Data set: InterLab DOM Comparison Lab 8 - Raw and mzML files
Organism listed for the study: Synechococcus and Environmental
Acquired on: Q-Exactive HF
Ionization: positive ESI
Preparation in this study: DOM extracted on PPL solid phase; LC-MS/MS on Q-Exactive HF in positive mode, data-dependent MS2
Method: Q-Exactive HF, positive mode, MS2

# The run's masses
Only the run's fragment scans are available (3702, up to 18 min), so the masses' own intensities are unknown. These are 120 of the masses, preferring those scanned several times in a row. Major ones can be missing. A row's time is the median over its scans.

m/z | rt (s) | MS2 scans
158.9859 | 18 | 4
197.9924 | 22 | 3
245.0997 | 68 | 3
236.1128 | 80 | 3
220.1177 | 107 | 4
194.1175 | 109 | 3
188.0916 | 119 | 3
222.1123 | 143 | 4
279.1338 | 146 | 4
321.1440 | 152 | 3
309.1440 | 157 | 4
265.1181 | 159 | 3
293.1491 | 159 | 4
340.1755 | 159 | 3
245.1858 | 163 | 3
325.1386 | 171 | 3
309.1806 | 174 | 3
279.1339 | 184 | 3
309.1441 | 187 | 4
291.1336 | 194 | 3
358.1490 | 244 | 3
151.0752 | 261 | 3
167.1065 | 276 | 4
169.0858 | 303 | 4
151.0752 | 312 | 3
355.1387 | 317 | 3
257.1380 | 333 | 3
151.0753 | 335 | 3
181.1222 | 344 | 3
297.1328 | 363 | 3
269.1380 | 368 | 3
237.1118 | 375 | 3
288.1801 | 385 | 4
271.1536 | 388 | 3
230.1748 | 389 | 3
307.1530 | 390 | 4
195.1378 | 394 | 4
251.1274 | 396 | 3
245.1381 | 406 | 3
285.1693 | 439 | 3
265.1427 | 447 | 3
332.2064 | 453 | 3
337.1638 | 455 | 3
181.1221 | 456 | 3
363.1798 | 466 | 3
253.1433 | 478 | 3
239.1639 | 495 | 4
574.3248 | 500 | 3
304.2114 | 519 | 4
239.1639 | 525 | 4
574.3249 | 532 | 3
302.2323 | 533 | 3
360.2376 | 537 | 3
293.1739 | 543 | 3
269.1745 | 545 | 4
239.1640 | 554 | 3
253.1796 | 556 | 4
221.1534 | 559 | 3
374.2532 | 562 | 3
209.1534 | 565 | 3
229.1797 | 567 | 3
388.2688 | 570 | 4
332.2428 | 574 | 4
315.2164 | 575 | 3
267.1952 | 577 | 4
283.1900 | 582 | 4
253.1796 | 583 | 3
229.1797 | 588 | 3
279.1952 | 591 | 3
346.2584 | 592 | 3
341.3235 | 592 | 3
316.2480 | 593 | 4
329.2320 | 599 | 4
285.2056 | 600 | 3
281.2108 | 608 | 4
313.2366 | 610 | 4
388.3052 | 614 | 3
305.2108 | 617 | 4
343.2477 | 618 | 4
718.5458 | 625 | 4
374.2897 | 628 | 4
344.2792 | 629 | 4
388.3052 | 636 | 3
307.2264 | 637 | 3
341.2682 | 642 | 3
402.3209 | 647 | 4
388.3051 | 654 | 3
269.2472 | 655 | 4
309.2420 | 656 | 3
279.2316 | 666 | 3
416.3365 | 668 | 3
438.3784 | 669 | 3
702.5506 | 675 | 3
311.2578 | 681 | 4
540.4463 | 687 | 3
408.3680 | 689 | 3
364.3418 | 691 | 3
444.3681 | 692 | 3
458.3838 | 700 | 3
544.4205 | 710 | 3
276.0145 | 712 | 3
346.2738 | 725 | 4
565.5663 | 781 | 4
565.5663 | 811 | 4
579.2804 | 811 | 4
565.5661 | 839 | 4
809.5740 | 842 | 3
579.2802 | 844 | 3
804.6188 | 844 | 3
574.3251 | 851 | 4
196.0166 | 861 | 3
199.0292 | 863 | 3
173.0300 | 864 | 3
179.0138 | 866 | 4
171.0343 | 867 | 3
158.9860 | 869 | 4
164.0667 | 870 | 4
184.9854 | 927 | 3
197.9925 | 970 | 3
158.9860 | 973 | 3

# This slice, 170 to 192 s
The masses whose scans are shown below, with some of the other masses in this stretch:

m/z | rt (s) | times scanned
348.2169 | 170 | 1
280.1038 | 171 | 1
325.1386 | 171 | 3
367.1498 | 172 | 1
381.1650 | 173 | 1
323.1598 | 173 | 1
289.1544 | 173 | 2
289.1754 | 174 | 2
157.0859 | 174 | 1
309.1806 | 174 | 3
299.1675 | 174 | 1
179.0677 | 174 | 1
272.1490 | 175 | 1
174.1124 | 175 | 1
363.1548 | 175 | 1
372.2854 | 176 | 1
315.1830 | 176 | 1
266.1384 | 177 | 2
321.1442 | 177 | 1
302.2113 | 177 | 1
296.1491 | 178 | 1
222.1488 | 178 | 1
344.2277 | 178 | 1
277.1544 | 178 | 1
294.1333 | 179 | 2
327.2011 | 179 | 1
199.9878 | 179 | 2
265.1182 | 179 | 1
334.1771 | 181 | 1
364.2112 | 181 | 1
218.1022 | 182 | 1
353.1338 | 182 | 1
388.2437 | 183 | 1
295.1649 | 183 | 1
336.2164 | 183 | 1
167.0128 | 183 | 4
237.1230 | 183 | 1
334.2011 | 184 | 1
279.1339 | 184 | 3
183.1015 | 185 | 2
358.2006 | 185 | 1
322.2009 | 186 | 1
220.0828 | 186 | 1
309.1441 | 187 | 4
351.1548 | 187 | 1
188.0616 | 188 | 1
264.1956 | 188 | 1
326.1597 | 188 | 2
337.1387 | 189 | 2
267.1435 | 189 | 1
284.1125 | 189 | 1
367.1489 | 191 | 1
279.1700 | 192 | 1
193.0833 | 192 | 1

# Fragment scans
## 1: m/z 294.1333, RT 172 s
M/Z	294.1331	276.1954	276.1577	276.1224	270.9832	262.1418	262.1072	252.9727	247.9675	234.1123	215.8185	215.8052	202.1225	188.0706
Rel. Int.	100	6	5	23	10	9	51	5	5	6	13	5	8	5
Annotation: The ion is C15H20NO5+.
Fragment ions: 188.0706 = C11H10NO2+ loss of C4H10O3; 202.1225 = C13H16NO+ loss of C2H4O4; 234.1123 = C13H16NO3+ loss of C2H4O2; 262.1072 = C14H16NO4+ loss of CH4O; 294.1331 = C15H20NO5+ (precursor)

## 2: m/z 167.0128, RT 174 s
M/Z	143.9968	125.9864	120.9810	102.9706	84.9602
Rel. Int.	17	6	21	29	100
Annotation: Likely inorganic or metal-containing ion.

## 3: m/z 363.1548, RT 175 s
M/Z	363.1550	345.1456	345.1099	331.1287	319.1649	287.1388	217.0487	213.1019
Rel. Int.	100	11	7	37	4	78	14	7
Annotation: Ion C18H23N2O6+, likely [M+H]+ of C18H22N2O6; structure open.
Fragment ions: 213.1019 = C13H13N2O+ loss of C5H10O5; 287.1388 = C16H19N2O3+ loss of C2H4O3; 319.1649 = C17H23N2O4+ loss of CO2; 331.1287 = C17H19N2O5+ loss of CH4O; 345.1456 = C18H21N2O5+ loss of H2O; 363.1550 = C18H23N2O6+ (precursor)

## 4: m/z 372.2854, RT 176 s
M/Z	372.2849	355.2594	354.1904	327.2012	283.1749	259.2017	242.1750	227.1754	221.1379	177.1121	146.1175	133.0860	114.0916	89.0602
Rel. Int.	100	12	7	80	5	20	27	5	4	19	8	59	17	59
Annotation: Ion formula probably C19H38N3O4+.
Fragment ions: 114.0916 = C6H12NO+; 146.1175 = C7H16NO2+; 227.1754 = C12H23N2O2+ loss of C7H15NO2; 242.1750 = C13H24NO3+ loss of C6H14N2O; 259.2017 = C13H27N2O3+ loss of C6H11NO; 355.2594 = C19H35N2O4+ loss of NH3; 372.2849 = C19H38N3O4+ (precursor)

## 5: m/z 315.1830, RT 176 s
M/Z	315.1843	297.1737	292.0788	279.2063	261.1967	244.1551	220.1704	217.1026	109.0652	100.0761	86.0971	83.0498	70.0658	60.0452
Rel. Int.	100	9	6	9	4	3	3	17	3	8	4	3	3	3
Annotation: Mass differences fit H2O to 297.1737, HCl to 279.2063. Fragments with one fitting formula: 109.0652 C7H9O+, 100.0761 C5H10NO+, 83.0498 C5H7O+. No confident formula. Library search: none.

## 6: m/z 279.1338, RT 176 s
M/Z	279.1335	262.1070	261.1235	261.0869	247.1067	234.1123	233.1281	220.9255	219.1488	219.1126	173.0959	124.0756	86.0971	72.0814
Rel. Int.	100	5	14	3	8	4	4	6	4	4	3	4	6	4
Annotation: Ion formula probably C14H19N2O4+.
Fragment ions: 72.0814 = C4H10N+; 86.0971 = C5H12N+ loss of C9H7NO4; 124.0756 = C7H10NO+ loss of C7H9NO3; 173.0959 = C12H13O+ loss of C2H6N2O3; 219.1126 = C12H15N2O2+ loss of C2H4O2; 233.1281 = C13H17N2O2+ loss of CH2O2; 234.1123 = C13H16NO3+ loss of CH3NO; 261.1235 = C14H17N2O3+ loss of H2O; 262.1070 = C14H16NO4+ loss of NH3; 279.1335 = C14H19N2O4+ (precursor)

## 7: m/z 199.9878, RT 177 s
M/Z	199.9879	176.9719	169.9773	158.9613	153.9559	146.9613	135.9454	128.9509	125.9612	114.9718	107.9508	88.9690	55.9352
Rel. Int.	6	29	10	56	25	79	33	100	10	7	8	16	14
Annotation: Likely inorganic or metal-containing ion.

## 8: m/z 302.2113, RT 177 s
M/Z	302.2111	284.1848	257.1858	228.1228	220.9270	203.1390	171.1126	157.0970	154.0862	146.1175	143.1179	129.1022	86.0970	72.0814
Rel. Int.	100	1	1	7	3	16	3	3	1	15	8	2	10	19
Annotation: Ion formula probably C19H28NO2+. This scan alone may not settle the call.
Fragment ions: 72.0814 = C4H10N+; 86.0970 = C5H12N+; 146.1175 = C7H16NO2+ loss of C12H12; 154.0862 = C8H12NO2+ loss of C11H16; 302.2111 = C19H28NO2+ (precursor)

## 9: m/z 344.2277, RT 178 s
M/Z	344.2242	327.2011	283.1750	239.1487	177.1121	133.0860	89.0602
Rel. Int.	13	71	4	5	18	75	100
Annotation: heptaethylene glycol, OCCOCCOCCOCCOCCOCCOCCO; C14H30O8, [M+NH4]+. No standard was run.
Possible structures for C14H30O8 [M+NH4]+ (probability): heptaethylene glycol, OCCOCCOCCOCCOCCOCCOCCO, p=0.96; something else, p=0.04
Fragment ions: 89.0602 = C4H9O2+; 133.0860 = C6H13O3+; 177.1121 = C8H17O4+; 239.1487 = C10H23O6+ loss of C4H11NO2; 283.1750 = C12H27O7+ loss of C2H7NO; 327.2011 = C14H31O8+ loss of NH3

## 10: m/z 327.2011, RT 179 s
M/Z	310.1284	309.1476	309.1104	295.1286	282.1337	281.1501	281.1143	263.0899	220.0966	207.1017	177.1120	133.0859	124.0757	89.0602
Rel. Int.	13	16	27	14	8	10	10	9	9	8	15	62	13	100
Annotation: Elutes with scan 9, and the two masses fit one molecule, C14H30O8, as [M+NH4]+ there and [M+H]+ here. Without that clue: Fragments with one fitting formula: 133.0859 C6H13O3+, 124.0757 C7H10NO+, 89.0602 C4H9O2+. Possible markers: 133.0859 (polyethylene glycol unit), 89.0602 (polyethylene glycol unit). Formula candidates: C14H31O8+ 0.16. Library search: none.

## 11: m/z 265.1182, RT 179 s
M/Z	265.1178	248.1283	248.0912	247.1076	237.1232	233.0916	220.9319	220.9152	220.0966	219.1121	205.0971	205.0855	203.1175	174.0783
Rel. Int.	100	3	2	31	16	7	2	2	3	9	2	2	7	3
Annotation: Ion C13H17N2O4+, likely [M+H]+ of C13H16N2O4; structure open.
Fragment ions: 203.1175 = C12H15N2O+ loss of CH2O3; 205.0855 = C12H13O3+ loss of CH4N2O; 205.0971 = C11H13N2O2+ loss of C2H4O2; 220.0966 = C12H14NO3+ loss of CH3NO; 233.0916 = C12H13N2O3+ loss of CH4O; 237.1232 = C12H17N2O3+ loss of CO; 247.1076 = C13H15N2O3+ loss of H2O; 248.0912 = C13H14NO4+ loss of NH3; 265.1178 = C13H17N2O4+ (precursor)

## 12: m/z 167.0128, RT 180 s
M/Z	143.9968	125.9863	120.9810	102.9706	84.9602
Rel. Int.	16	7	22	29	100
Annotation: Likely inorganic or metal-containing ion.

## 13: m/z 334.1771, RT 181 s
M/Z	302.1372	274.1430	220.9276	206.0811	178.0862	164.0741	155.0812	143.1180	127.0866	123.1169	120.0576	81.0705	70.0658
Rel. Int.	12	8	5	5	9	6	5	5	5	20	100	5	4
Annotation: Formula candidates: C15H29NO5P+ 0.61. Under C15H29NO5P+: fragment formulas: 178.0862 C10H12NO2+, 123.1169 C9H15+, 81.0705 C6H9+, 70.0658 C4H8N+. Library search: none.

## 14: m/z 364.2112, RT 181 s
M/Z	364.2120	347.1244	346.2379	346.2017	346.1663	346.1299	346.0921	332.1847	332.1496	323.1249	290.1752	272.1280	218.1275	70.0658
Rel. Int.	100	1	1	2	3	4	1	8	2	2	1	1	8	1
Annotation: Ion formula probably C20H30NO5+. This scan alone may not settle the call.

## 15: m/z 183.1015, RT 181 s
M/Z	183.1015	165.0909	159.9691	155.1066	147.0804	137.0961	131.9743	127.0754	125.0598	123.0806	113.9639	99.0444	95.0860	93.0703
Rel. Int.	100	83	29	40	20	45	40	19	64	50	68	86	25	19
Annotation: Ion C10H15O3+, likely [M+H]+ of C10H14O3; structure open.
Fragment ions: 93.0703 = C7H9+ loss of C3H6O3; 95.0860 = C7H11+ loss of C3H4O3; 99.0444 = C5H7O2+ loss of C5H8O; 123.0806 = C8H11O+ loss of C2H4O2; 125.0598 = C7H9O2+ loss of C3H6O; 127.0754 = C7H11O2+ loss of C3H4O; 137.0961 = C9H13O+ loss of CH2O2; 147.0804 = C10H11O+ loss of 2 H2O; 155.1066 = C9H15O2+ loss of CO; 165.0909 = C10H13O2+ loss of H2O; 183.1015 = C10H15O3+ (precursor)

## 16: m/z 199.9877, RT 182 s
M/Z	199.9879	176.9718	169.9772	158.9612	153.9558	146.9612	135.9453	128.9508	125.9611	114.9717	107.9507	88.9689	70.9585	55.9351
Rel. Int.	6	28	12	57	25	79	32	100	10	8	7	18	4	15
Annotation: Likely inorganic or metal-containing ion.

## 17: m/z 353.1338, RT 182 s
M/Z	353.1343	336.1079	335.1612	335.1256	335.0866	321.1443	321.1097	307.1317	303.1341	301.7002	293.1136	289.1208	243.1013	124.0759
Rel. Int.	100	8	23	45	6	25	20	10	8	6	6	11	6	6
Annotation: Ion formula probably C16H21N2O7+.

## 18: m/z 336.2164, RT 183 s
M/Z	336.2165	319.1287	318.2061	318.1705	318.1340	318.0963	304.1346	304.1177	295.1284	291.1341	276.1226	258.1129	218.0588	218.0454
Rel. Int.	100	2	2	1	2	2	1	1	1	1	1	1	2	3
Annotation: Ion formula probably C19H30NO4+.

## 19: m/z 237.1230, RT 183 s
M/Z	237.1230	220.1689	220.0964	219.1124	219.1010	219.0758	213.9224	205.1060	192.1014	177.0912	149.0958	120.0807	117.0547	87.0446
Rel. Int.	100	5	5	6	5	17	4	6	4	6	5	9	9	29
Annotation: Ion C12H17N2O3+, likely [M+H]+ of C12H16N2O3; structure open.
Fragment ions: 87.0446 = C4H7O2+ loss of C8H10N2O; 117.0547 = C5H9O3+ loss of C7H8N2; 120.0807 = C8H10N+ loss of C4H7NO3; 149.0958 = C10H13O+ loss of C2H4N2O2; 177.0912 = C11H13O2+ loss of CH4N2O; 192.1014 = C11H14NO2+ loss of CH3NO; 219.1124 = C12H15N2O2+ loss of H2O; 220.0964 = C12H14NO3+ loss of NH3; 237.1230 = C12H17N2O3+ (precursor)

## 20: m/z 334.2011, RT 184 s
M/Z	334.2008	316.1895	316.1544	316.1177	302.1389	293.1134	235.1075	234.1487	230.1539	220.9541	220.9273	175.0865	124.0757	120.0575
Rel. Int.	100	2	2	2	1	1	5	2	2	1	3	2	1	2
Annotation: Fragments with one fitting formula: 124.0757 C7H10NO+. No confident formula. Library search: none.

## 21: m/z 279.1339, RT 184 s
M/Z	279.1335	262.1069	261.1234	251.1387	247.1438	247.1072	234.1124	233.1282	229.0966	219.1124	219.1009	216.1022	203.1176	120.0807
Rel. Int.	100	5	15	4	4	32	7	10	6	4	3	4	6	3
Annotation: Ion formula probably C14H19N2O4+.
Fragment ions: 120.0807 = C8H10N+ loss of C6H9NO4; 203.1176 = C12H15N2O+ loss of C2H4O3; 216.1022 = C13H14NO2+ loss of CH5NO2; 219.1124 = C12H15N2O2+ loss of C2H4O2; 229.0966 = C13H13N2O2+; 233.1282 = C13H17N2O2+ loss of CH2O2; 234.1124 = C13H16NO3+ loss of CH3NO; 247.1072 = C13H15N2O3+ loss of CH4O; 251.1387 = C13H19N2O3+ loss of CO; 261.1234 = C14H17N2O3+ loss of H2O; 262.1069 = C14H16NO4+ loss of NH3; 279.1335 = C14H19N2O4+ (precursor)

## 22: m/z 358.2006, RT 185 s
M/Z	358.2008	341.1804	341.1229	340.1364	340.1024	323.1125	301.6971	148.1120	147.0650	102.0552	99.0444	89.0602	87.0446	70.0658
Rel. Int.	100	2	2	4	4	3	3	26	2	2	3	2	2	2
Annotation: Formula candidates: C21H28NO4+ 0.91. Top candidate: [M+H]+ of C21H27NO4. Under C21H28NO4+: assigned product ions: 148.1120 C10H14N+, 147.0650 C6H11O4+, 102.0552 C4H8NO2+, 99.0444 C5H7O2+, 87.0446 C4H7O2+, 70.0658 C4H8N+. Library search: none.

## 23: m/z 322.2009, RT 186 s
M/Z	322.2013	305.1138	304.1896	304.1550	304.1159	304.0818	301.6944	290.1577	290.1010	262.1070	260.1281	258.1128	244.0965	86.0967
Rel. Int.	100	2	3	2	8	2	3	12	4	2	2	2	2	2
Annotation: Ion formula probably C18H28NO4+.

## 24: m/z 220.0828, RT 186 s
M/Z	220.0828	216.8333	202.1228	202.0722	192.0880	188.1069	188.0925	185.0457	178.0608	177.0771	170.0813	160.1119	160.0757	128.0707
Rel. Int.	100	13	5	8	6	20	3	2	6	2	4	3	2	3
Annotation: Ion formula probably C9H10N5O2+. The call may need more than this one scan.

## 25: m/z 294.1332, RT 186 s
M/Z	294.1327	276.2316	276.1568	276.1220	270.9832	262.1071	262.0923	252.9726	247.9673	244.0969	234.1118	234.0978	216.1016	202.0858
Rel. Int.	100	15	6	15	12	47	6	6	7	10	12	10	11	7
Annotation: The ion is C15H20NO5+.

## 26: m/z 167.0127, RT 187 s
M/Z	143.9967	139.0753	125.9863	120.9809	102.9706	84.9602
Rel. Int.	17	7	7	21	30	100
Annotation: Likely inorganic or metal-containing ion.

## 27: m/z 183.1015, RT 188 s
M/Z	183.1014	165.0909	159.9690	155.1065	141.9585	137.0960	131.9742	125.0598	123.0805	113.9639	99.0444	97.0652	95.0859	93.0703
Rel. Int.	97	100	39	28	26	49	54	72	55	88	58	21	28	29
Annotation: Ion C10H15O3+, likely [M+H]+ of C10H14O3; structure open.
Fragment ions: 93.0703 = C7H9+ loss of C3H6O3; 95.0859 = C7H11+ loss of C3H4O3; 97.0652 = C6H9O+ loss of C4H6O2; 99.0444 = C5H7O2+ loss of C5H8O; 123.0805 = C8H11O+ loss of C2H4O2; 125.0598 = C7H9O2+ loss of C3H6O; 137.0960 = C9H13O+ loss of CH2O2; 155.1065 = C9H15O2+ loss of CO; 165.0909 = C10H13O2+ loss of H2O; 183.1014 = C10H15O3+ (precursor)

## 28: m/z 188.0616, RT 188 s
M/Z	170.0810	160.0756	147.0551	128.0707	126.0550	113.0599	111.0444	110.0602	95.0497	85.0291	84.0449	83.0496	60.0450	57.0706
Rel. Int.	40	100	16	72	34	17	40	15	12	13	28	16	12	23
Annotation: Fragments with one fitting formula: 128.0707 C6H10NO2+, 126.0550 C6H8NO2+, 113.0599 C6H9O2+, 111.0444 C6H7O2+, 110.0602 C6H8NO+. No confident formula. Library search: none.

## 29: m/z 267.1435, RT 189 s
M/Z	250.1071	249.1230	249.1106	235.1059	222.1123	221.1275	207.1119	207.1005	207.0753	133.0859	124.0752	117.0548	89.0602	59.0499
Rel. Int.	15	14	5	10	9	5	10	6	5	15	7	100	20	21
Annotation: Ion formula probably C11H23O7+. This ion alone may not settle the call.
Fragment ions: 59.0499 = C3H7O+; 89.0602 = C4H9O2+ loss of C7H14O5; 117.0548 = C5H9O3+ loss of C6H14O4; 133.0859 = C6H13O3+ loss of C5H10O4

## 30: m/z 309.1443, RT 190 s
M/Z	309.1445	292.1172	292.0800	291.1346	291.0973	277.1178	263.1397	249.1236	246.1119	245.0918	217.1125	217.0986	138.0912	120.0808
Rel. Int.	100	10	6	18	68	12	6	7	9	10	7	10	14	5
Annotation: Ion C15H21N2O5+, likely [M+H]+ of C15H20N2O5; structure open.

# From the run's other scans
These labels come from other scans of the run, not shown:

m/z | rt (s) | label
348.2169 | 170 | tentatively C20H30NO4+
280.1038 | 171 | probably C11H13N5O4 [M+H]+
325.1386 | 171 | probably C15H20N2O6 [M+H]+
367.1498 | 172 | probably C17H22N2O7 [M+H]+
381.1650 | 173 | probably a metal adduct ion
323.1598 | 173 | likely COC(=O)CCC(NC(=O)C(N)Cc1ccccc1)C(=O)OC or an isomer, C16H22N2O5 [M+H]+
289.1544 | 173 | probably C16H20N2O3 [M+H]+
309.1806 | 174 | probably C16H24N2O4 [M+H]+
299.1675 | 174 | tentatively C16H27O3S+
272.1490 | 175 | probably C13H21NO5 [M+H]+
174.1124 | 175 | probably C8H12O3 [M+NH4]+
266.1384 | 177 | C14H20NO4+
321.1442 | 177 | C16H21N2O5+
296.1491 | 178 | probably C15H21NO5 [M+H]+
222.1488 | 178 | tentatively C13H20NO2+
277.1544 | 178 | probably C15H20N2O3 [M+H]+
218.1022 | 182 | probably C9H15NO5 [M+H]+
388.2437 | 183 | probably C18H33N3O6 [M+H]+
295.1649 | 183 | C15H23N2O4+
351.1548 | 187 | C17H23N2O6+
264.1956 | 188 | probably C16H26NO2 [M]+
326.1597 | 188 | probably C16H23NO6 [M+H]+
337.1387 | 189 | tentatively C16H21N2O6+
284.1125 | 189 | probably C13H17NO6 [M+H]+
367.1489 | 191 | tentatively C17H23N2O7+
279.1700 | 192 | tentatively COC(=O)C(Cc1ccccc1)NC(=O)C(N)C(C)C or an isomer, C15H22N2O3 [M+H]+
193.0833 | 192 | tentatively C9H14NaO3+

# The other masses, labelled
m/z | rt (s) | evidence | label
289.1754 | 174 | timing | probably [M+NH4]+ of the molecule that gives 272.1490 (C13H21NO5)
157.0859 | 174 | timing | probably [M+H]+ of the molecule that gives 174.1124 (C8H12O3)
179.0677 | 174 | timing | probably [M+Na]+ of the molecule that gives 174.1124 (C8H12O3)
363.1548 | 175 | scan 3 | probably C18H22N2O6 [M+H]+
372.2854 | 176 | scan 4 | tentatively C19H38N3O4+
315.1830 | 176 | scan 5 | not assigned
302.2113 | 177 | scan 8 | tentatively C19H28NO2+
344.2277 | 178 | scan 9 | heptaethylene glycol, C14H30O8 [M+NH4]+, usually a lab contaminant
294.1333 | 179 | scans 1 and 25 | C15H20NO5+
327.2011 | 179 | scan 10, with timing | probably [M+H]+ of the molecule that gives 344.2277 (heptaethylene glycol), usually a lab contaminant
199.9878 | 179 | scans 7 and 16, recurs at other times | probably an inorganic or metal-containing ion (perhaps background, or a peak's tail)
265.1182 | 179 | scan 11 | probably C13H16N2O4 [M+H]+
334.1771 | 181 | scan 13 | not assigned
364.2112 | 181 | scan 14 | tentatively C20H30NO5+
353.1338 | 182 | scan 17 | tentatively C16H21N2O7+
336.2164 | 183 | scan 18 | tentatively C19H30NO4+
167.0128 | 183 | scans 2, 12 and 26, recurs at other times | probably an inorganic or metal-containing ion (perhaps background, or a peak's tail)
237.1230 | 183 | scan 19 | probably C12H16N2O3 [M+H]+
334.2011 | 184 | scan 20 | not assigned
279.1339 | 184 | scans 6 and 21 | tentatively C14H19N2O4+
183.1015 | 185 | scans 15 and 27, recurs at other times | probably C10H14O3 [M+H]+ (perhaps background, or a peak's tail)
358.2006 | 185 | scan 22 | not assigned
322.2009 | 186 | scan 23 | tentatively C18H28NO4+
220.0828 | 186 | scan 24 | tentatively C9H10N5O2+
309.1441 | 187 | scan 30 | probably C15H20N2O5 [M+H]+
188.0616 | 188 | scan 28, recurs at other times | not assigned (perhaps background, or a peak's tail)
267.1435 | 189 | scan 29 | tentatively C11H23O7+

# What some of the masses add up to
- At 175 s, 2 masses probably come from one molecule, C13H21NO5: 272.1490 [M+H]+ and 289.1754 [M+NH4]+.
- At 175 s, 3 masses probably come from one molecule, C8H12O3: 174.1124 [M+NH4]+, 157.0859 [M+H]+ and 179.0677 [M+Na]+.
- At 178 s, 2 masses probably come from one molecule, heptaethylene glycol (C14H30O8), usually a lab contaminant: 344.2277 [M+NH4]+ and 327.2011 [M+H]+.